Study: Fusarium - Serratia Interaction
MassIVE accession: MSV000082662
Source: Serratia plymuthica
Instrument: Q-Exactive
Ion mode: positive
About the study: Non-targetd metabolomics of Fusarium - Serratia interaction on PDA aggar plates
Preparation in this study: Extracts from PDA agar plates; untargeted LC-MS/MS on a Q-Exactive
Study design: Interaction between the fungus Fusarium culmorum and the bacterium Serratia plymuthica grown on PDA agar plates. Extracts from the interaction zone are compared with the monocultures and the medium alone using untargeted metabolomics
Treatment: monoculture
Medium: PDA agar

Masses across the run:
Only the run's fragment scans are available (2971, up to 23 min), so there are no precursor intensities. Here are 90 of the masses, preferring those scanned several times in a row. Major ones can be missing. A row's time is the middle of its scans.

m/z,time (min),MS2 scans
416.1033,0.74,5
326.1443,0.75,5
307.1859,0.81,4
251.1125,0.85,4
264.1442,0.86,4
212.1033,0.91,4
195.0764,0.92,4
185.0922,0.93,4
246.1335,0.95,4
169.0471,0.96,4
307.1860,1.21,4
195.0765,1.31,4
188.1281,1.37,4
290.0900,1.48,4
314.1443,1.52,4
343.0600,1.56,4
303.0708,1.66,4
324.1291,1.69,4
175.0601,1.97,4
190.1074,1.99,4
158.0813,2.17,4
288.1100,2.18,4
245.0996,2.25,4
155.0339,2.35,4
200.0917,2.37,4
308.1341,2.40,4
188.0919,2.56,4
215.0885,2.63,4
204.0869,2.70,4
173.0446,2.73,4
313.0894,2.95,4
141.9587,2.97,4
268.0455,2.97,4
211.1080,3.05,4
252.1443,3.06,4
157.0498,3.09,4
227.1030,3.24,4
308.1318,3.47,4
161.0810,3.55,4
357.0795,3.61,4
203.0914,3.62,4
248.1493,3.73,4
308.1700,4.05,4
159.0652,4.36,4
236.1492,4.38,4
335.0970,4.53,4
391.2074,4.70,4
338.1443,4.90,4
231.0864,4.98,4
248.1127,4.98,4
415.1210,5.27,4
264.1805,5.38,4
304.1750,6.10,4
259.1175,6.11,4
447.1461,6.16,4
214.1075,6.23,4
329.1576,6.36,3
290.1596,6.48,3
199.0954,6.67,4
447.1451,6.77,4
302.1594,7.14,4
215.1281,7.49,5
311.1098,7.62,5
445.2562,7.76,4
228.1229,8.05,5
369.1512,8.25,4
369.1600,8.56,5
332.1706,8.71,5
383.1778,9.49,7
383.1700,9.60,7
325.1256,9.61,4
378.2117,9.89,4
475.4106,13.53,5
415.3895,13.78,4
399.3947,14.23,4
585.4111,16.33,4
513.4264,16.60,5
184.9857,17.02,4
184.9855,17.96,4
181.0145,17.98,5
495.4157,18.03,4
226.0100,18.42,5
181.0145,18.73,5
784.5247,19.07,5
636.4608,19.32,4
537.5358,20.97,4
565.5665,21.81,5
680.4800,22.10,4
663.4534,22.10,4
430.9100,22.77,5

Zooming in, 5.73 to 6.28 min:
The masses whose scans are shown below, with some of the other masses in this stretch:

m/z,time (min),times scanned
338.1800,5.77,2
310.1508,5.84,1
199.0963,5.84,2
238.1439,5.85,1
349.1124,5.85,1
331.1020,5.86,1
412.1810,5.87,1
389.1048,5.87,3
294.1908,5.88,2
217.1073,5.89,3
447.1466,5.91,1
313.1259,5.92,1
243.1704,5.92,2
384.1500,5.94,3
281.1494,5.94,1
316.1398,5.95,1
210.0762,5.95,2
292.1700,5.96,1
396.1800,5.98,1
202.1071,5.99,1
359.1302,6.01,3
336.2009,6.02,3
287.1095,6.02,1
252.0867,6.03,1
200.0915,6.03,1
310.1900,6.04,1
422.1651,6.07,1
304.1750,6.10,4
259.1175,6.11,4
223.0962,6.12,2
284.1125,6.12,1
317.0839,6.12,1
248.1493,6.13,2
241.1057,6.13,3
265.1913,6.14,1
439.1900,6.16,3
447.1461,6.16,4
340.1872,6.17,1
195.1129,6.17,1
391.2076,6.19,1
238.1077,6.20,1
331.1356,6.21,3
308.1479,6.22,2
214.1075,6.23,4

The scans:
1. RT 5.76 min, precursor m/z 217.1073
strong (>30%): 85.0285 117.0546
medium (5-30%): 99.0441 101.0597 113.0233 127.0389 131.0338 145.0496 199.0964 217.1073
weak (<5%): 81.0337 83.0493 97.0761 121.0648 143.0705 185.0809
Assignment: Ion formula probably C10H17O5+.
Peaks:
- 85.0285: C4H5O2+
- 99.0441: C5H7O2+
- 101.0597: C5H9O2+
- 113.0233: C5H5O3+
- 117.0546: C5H9O3+
- 127.0389: C6H7O3+ (loss of C4H10O2)
- 131.0338: C5H7O4+ (loss of C5H10O)
- 145.0496: C6H9O4+ (loss of C4H8O)
- 185.0809: C9H13O4+ (loss of CH4O)
- 199.0964: C10H15O4+ (loss of H2O)
- 217.1073: C10H17O5+ precursor

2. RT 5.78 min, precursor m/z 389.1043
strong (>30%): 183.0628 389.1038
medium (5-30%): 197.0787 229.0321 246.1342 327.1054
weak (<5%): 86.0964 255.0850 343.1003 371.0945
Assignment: C14H22NaO11+; most likely C14H22O11 as [M+Na]+. No structure assigned.
Peaks:
- 183.0628: C7H12NaO4+
- 197.0787: C8H14NaO4+
- 229.0321: C7H10NaO7+
- 327.1054: C13H20NaO8+ (loss of CH2O3)
- 343.1003: C13H20NaO9+ (loss of CH2O2)
- 371.0945: C14H20NaO10+ (loss of H2O)
- 389.1038: C14H22NaO11+ precursor

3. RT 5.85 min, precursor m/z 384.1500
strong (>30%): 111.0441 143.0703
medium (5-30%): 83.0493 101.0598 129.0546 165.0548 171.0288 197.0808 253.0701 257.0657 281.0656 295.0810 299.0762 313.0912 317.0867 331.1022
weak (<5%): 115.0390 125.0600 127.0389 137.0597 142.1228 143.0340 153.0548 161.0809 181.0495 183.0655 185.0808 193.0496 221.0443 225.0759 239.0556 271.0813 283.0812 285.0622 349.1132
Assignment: C14H26NO11+; most likely C14H22O11 as [M+NH4]+. No structure assigned.
Peaks:
- 83.0493: C5H7O+
- 101.0598: C5H9O2+
- 111.0441: C6H7O2+
- 115.0390: C5H7O3+
- 129.0546: C6H9O3+
- 137.0597: C8H9O2+
- 143.0703: C7H11O3+
- 165.0548: C9H9O3+
- 171.0288: C7H7O5+
- 197.0808: C10H13O4+
- 253.0701: C12H13O6+
- 257.0657: C11H13O7+
- 271.0813: C12H15O7+
- 281.0656: C13H13O7+
- 295.0810: C14H15O7+
- 299.0762: C13H15O8+
- 313.0912: C14H17O8+
- 317.0867: C13H17O9+
- 331.1022: C14H19O9+ (loss of 2 H2O + NH3)

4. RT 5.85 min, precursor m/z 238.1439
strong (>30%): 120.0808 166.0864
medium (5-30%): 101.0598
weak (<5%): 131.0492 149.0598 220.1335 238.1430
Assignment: C13H20NO3+; most likely C13H19NO3 as [M+H]+. No structure assigned. Likely class: Carboxylic acids and derivatives.
Peaks:
- 101.0598: C5H9O2+
- 120.0808: C8H10N+
- 166.0864: C9H12NO2+ (loss of C4H8O)
- 238.1430: C13H20NO3+ precursor

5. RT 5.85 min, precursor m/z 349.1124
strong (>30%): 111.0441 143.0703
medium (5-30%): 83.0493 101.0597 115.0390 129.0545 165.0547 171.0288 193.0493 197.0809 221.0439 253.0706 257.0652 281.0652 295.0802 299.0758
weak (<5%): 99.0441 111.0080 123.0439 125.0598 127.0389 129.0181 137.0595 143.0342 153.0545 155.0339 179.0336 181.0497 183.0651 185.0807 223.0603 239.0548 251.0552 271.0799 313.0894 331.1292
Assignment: Ion formula C14H21O10+; adduct and structure open.
Peaks:
- 83.0493: C5H7O+
- 101.0597: C5H9O2+
- 111.0441: C6H7O2+
- 115.0390: C5H7O3+
- 129.0545: C6H9O3+
- 137.0595: C8H9O2+
- 143.0342: C6H7O4+
- 143.0703: C7H11O3+
- 153.0545: C8H9O3+
- 165.0547: C9H9O3+
- 171.0288: C7H7O5+
- 197.0809: C10H13O4+
- 221.0439: C11H9O5+
- 239.0548: C11H11O6+
- 253.0706: C12H13O6+
- 257.0652: C11H13O7+ (loss of C3H8O3)
- 281.0652: C13H13O7+
- 295.0802: C14H15O7+ (loss of 3 H2O)
- 299.0758: C13H15O8+

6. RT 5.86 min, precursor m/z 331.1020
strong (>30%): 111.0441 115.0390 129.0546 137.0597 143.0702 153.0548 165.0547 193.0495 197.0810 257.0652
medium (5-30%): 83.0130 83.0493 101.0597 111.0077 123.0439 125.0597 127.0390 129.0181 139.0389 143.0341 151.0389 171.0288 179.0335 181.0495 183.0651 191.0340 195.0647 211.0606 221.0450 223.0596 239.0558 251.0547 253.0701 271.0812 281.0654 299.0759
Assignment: Appears at about the same time as scan 3, and the two masses fit one molecule, C14H22O11, as [M+NH4]+ there and [M+H-2H2O]+ here. That would make the ion C14H19O9+.
Peaks:
- 83.0130: C4H3O2+
- 83.0493: C5H7O+
- 101.0597: C5H9O2+
- 111.0077: C5H3O3+
- 111.0441: C6H7O2+
- 115.0390: C5H7O3+
- 123.0439: C7H7O2+
- 125.0597: C7H9O2+
- 127.0390: C6H7O3+
- 129.0181: C5H5O4+
- 129.0546: C6H9O3+
- 137.0597: C8H9O2+
- 139.0389: C7H7O3+
- 143.0341: C6H7O4+
- 143.0702: C7H11O3+
- 151.0389: C8H7O3+
- 153.0548: C8H9O3+
- 165.0547: C9H9O3+
- 171.0288: C7H7O5+
- 179.0335: C9H7O4+
- 181.0495: C9H9O4+
- 183.0651: C9H11O4+
- 193.0495: C10H9O4+
- 195.0647: C10H11O4+
- 197.0810: C10H13O4+
- 211.0606: C10H11O5+
- 221.0450: C11H9O5+
- 223.0596: C11H11O5+
- 239.0558: C11H11O6+ (loss of C3H8O3)
- 251.0547: C12H11O6+
- 253.0701: C12H13O6+ (loss of C2H6O3)
- 257.0652: C11H13O7+ (loss of C3H6O2)
- 271.0812: C12H15O7+ (loss of C2H4O2)
- 281.0654: C13H13O7+
- 299.0759: C13H15O8+ (loss of CH4O)

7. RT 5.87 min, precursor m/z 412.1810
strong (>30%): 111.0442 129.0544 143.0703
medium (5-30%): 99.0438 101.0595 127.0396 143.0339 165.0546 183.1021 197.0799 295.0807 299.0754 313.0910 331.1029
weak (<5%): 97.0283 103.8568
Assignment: C16H30NO11+; most likely C16H26O11 as [M+NH4]+. No structure assigned. Likely class: Organooxygen compounds.
Peaks:
- 97.0283: C5H5O2+
- 99.0438: C5H7O2+
- 101.0595: C5H9O2+
- 111.0442: C6H7O2+
- 127.0396: C6H7O3+
- 129.0544: C6H9O3+
- 143.0339: C6H7O4+
- 143.0703: C7H11O3+
- 165.0546: C9H9O3+
- 183.1021: C10H15O3+
- 197.0799: C10H13O4+
- 295.0807: C14H15O7+
- 299.0754: C13H15O8+
- 313.0910: C14H17O8+
- 331.1029: C14H19O9+

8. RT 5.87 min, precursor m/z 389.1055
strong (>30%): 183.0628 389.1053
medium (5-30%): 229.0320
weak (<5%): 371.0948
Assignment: C14H22NaO11+; most likely C14H22O11 as [M+Na]+. No structure assigned.
Peaks:
- 183.0628: C7H12NaO4+
- 229.0320: C7H10NaO7+
- 389.1053: C14H22NaO11+ precursor

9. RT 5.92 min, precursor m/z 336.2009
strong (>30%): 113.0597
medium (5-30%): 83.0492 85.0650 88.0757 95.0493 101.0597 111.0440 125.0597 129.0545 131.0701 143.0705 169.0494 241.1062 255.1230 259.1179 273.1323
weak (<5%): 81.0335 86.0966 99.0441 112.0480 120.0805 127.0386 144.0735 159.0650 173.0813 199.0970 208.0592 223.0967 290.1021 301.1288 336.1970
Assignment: C15H30NO7+; most likely C15H26O7 as [M+NH4]+. No structure assigned.
Peaks:
- 83.0492: C5H7O+
- 85.0650: C5H9O+
- 95.0493: C6H7O+
- 101.0597: C5H9O2+
- 111.0440: C6H7O2+
- 113.0597: C6H9O2+
- 125.0597: C7H9O2+
- 129.0545: C6H9O3+
- 131.0701: C6H11O3+
- 143.0705: C7H11O3+
- 169.0494: C8H9O4+
- 241.1062: C12H17O5+
- 255.1230: C13H19O5+
- 259.1179: C12H19O6+
- 273.1323: C13H21O6+

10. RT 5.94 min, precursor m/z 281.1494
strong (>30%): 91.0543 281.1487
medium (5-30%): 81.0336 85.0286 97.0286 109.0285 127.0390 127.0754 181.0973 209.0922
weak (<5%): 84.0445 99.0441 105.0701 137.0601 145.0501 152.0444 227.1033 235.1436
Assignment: Ion formula probably C14H21N2O4+.
Peaks:
- 81.0336: C5H5O+
- 85.0286: C4H5O2+
- 91.0543: C7H7+
- 97.0286: C5H5O2+
- 99.0441: C5H7O2+
- 109.0285: C6H5O2+
- 127.0390: C6H7O3+
- 127.0754: C7H11O2+
- 137.0601: C8H9O2+
- 181.0973: C9H13N2O2+
- 209.0922: C10H13N2O3+ (loss of C4H8O)
- 281.1487: C14H21N2O4+ precursor

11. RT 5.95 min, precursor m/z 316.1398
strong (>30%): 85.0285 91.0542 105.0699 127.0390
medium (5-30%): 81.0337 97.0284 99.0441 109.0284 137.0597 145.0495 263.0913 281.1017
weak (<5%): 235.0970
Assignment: C14H22NO7+; most likely C14H18O7 as [M+NH4]+. No structure assigned. Likely class: Organooxygen compounds.
Peaks:
- 81.0337: C5H5O+
- 85.0285: C4H5O2+
- 91.0542: C7H7+
- 97.0284: C5H5O2+
- 99.0441: C5H7O2+
- 105.0699: C8H9+
- 109.0284: C6H5O2+
- 127.0390: C6H7O3+
- 137.0597: C8H9O2+
- 145.0495: C6H9O4+
- 263.0913: C14H15O5+ (loss of 2 H2O + NH3)
- 281.1017: C14H17O6+ (loss of H2O + NH3)
Candidates for C14H18O7 [M+NH4]+, with the chance of each:
- O=C(Cc1ccccc1)OCC1OC(O)C(O)C(O)C1O (in silico), p=0.14
- none of these, p=0.86

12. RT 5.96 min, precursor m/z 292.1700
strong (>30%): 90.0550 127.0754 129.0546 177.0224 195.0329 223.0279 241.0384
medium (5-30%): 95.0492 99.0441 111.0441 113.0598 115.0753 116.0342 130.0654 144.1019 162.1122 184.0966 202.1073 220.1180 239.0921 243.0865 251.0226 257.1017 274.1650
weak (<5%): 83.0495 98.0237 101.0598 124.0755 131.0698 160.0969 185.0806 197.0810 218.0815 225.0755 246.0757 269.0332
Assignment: Low-mass fragments fit 130.0654 C9H8N+, 116.0342 C4H6NO3+, 113.0598 C6H9O2+, 99.0441 C5H7O2+, 95.0492 C6H7O+, 90.0550 C3H8NO2+.

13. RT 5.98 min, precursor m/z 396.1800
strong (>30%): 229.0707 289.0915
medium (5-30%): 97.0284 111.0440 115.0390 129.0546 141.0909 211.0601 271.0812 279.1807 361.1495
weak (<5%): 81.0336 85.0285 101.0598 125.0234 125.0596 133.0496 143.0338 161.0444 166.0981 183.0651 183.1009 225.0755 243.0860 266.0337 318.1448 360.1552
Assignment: Low-mass fragments fit 115.0390 C5H7O3+. Ranked ion formulas (unconfirmed): C16H31NO8P+ 0.14.

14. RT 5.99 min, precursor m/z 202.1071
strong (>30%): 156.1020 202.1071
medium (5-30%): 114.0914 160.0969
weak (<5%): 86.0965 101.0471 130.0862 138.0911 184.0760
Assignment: Ion formula C9H16NO4+; adduct and structure open. Likely class: Carboxylic acids and derivatives.
Peaks:
- 114.0914: C6H12NO+ (loss of C3H4O3)
- 156.1020: C8H14NO2+ (loss of CH2O2)
- 160.0969: C7H14NO3+ (loss of C2H2O)
- 202.1071: C9H16NO4+ precursor

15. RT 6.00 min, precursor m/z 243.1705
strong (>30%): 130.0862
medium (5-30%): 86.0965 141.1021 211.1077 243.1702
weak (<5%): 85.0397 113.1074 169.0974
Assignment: Ion formula C12H23N2O3+; adduct and structure open. Likely class: Carboxylic acids and derivatives.
Peaks:
- 86.0965: C5H12N+
- 130.0862: C6H12NO2+
- 141.1021: C7H13N2O+
- 243.1702: C12H23N2O3+ precursor

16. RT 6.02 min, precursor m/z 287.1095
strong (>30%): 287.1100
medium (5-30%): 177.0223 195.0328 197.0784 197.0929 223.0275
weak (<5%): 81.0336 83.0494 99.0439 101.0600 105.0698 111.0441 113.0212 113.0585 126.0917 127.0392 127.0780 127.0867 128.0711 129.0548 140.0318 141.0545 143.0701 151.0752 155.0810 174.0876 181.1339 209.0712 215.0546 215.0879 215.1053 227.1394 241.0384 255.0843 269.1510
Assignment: Losses from the precursor: CH4O to 255.0843. Low-mass fragments fit 111.0441 C6H7O2+.

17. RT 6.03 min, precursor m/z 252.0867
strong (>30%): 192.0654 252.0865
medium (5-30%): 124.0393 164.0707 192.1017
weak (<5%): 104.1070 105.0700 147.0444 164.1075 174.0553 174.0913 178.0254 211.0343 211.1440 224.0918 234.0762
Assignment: Ion formula C12H14NO5+; adduct and structure open.
Peaks:
- 124.0393: C6H6NO2+
- 164.0707: C9H10NO2+ (loss of C3H4O3)
- 192.0654: C10H10NO3+ (loss of C2H4O2)
- 252.0865: C12H14NO5+ precursor

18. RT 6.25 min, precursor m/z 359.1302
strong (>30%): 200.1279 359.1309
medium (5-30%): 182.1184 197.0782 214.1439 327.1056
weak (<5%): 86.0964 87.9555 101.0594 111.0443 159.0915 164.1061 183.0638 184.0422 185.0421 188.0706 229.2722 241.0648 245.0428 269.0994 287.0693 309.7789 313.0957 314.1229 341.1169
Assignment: Losses from the precursor: C6H10O5 to 197.0782. Low-mass fragments fit 159.0915 C10H11N2+, 86.0964 C5H12N+. Ranked ion formulas (unconfirmed): C12H27N2O6S2+ 0.11.

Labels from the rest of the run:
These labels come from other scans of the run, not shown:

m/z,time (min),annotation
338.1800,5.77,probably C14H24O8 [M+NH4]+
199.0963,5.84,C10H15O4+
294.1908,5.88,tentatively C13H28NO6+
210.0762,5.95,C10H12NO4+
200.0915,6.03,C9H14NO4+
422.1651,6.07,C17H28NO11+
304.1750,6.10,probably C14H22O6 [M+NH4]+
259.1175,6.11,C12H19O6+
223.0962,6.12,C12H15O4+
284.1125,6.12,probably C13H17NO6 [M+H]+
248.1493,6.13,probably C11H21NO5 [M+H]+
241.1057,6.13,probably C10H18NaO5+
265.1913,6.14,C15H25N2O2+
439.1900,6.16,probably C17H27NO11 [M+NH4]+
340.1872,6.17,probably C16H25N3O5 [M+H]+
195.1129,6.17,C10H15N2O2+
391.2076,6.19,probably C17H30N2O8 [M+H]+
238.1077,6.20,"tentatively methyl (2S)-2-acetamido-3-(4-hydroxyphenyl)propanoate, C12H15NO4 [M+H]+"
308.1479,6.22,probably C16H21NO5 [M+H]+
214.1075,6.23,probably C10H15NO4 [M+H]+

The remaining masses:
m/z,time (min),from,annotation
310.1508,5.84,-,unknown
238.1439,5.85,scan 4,probably C13H19NO3 [M+H]+
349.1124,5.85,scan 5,C14H21O10+
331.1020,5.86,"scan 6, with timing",probably [M+H-2H2O]+ of the molecule that gives 384.1500 (C14H22O11)
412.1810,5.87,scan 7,probably C16H26O11 [M+NH4]+
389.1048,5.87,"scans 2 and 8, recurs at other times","probably C14H22O11 [M+Na]+ (perhaps background, or a peak's tail)"
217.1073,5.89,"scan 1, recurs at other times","tentatively C10H17O5+ (perhaps background, or a peak's tail)"
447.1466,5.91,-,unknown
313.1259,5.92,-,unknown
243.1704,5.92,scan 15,C12H23N2O3+
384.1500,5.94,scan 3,probably C14H22O11 [M+NH4]+
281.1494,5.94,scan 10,tentatively C14H21N2O4+
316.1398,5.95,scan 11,probably C14H18O7 [M+NH4]+
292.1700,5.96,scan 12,unknown
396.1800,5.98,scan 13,unknown
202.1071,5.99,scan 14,C9H16NO4+
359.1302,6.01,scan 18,unknown
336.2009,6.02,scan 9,probably C15H26O7 [M+NH4]+
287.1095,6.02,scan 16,unknown
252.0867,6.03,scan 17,C12H14NO5+
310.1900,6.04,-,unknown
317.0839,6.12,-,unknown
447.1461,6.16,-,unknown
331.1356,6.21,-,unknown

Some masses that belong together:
- At 5.94 min, 2 masses probably come from one molecule, C14H22O11: 384.1500 [M+NH4]+ and 331.1020 [M+H-2H2O]+.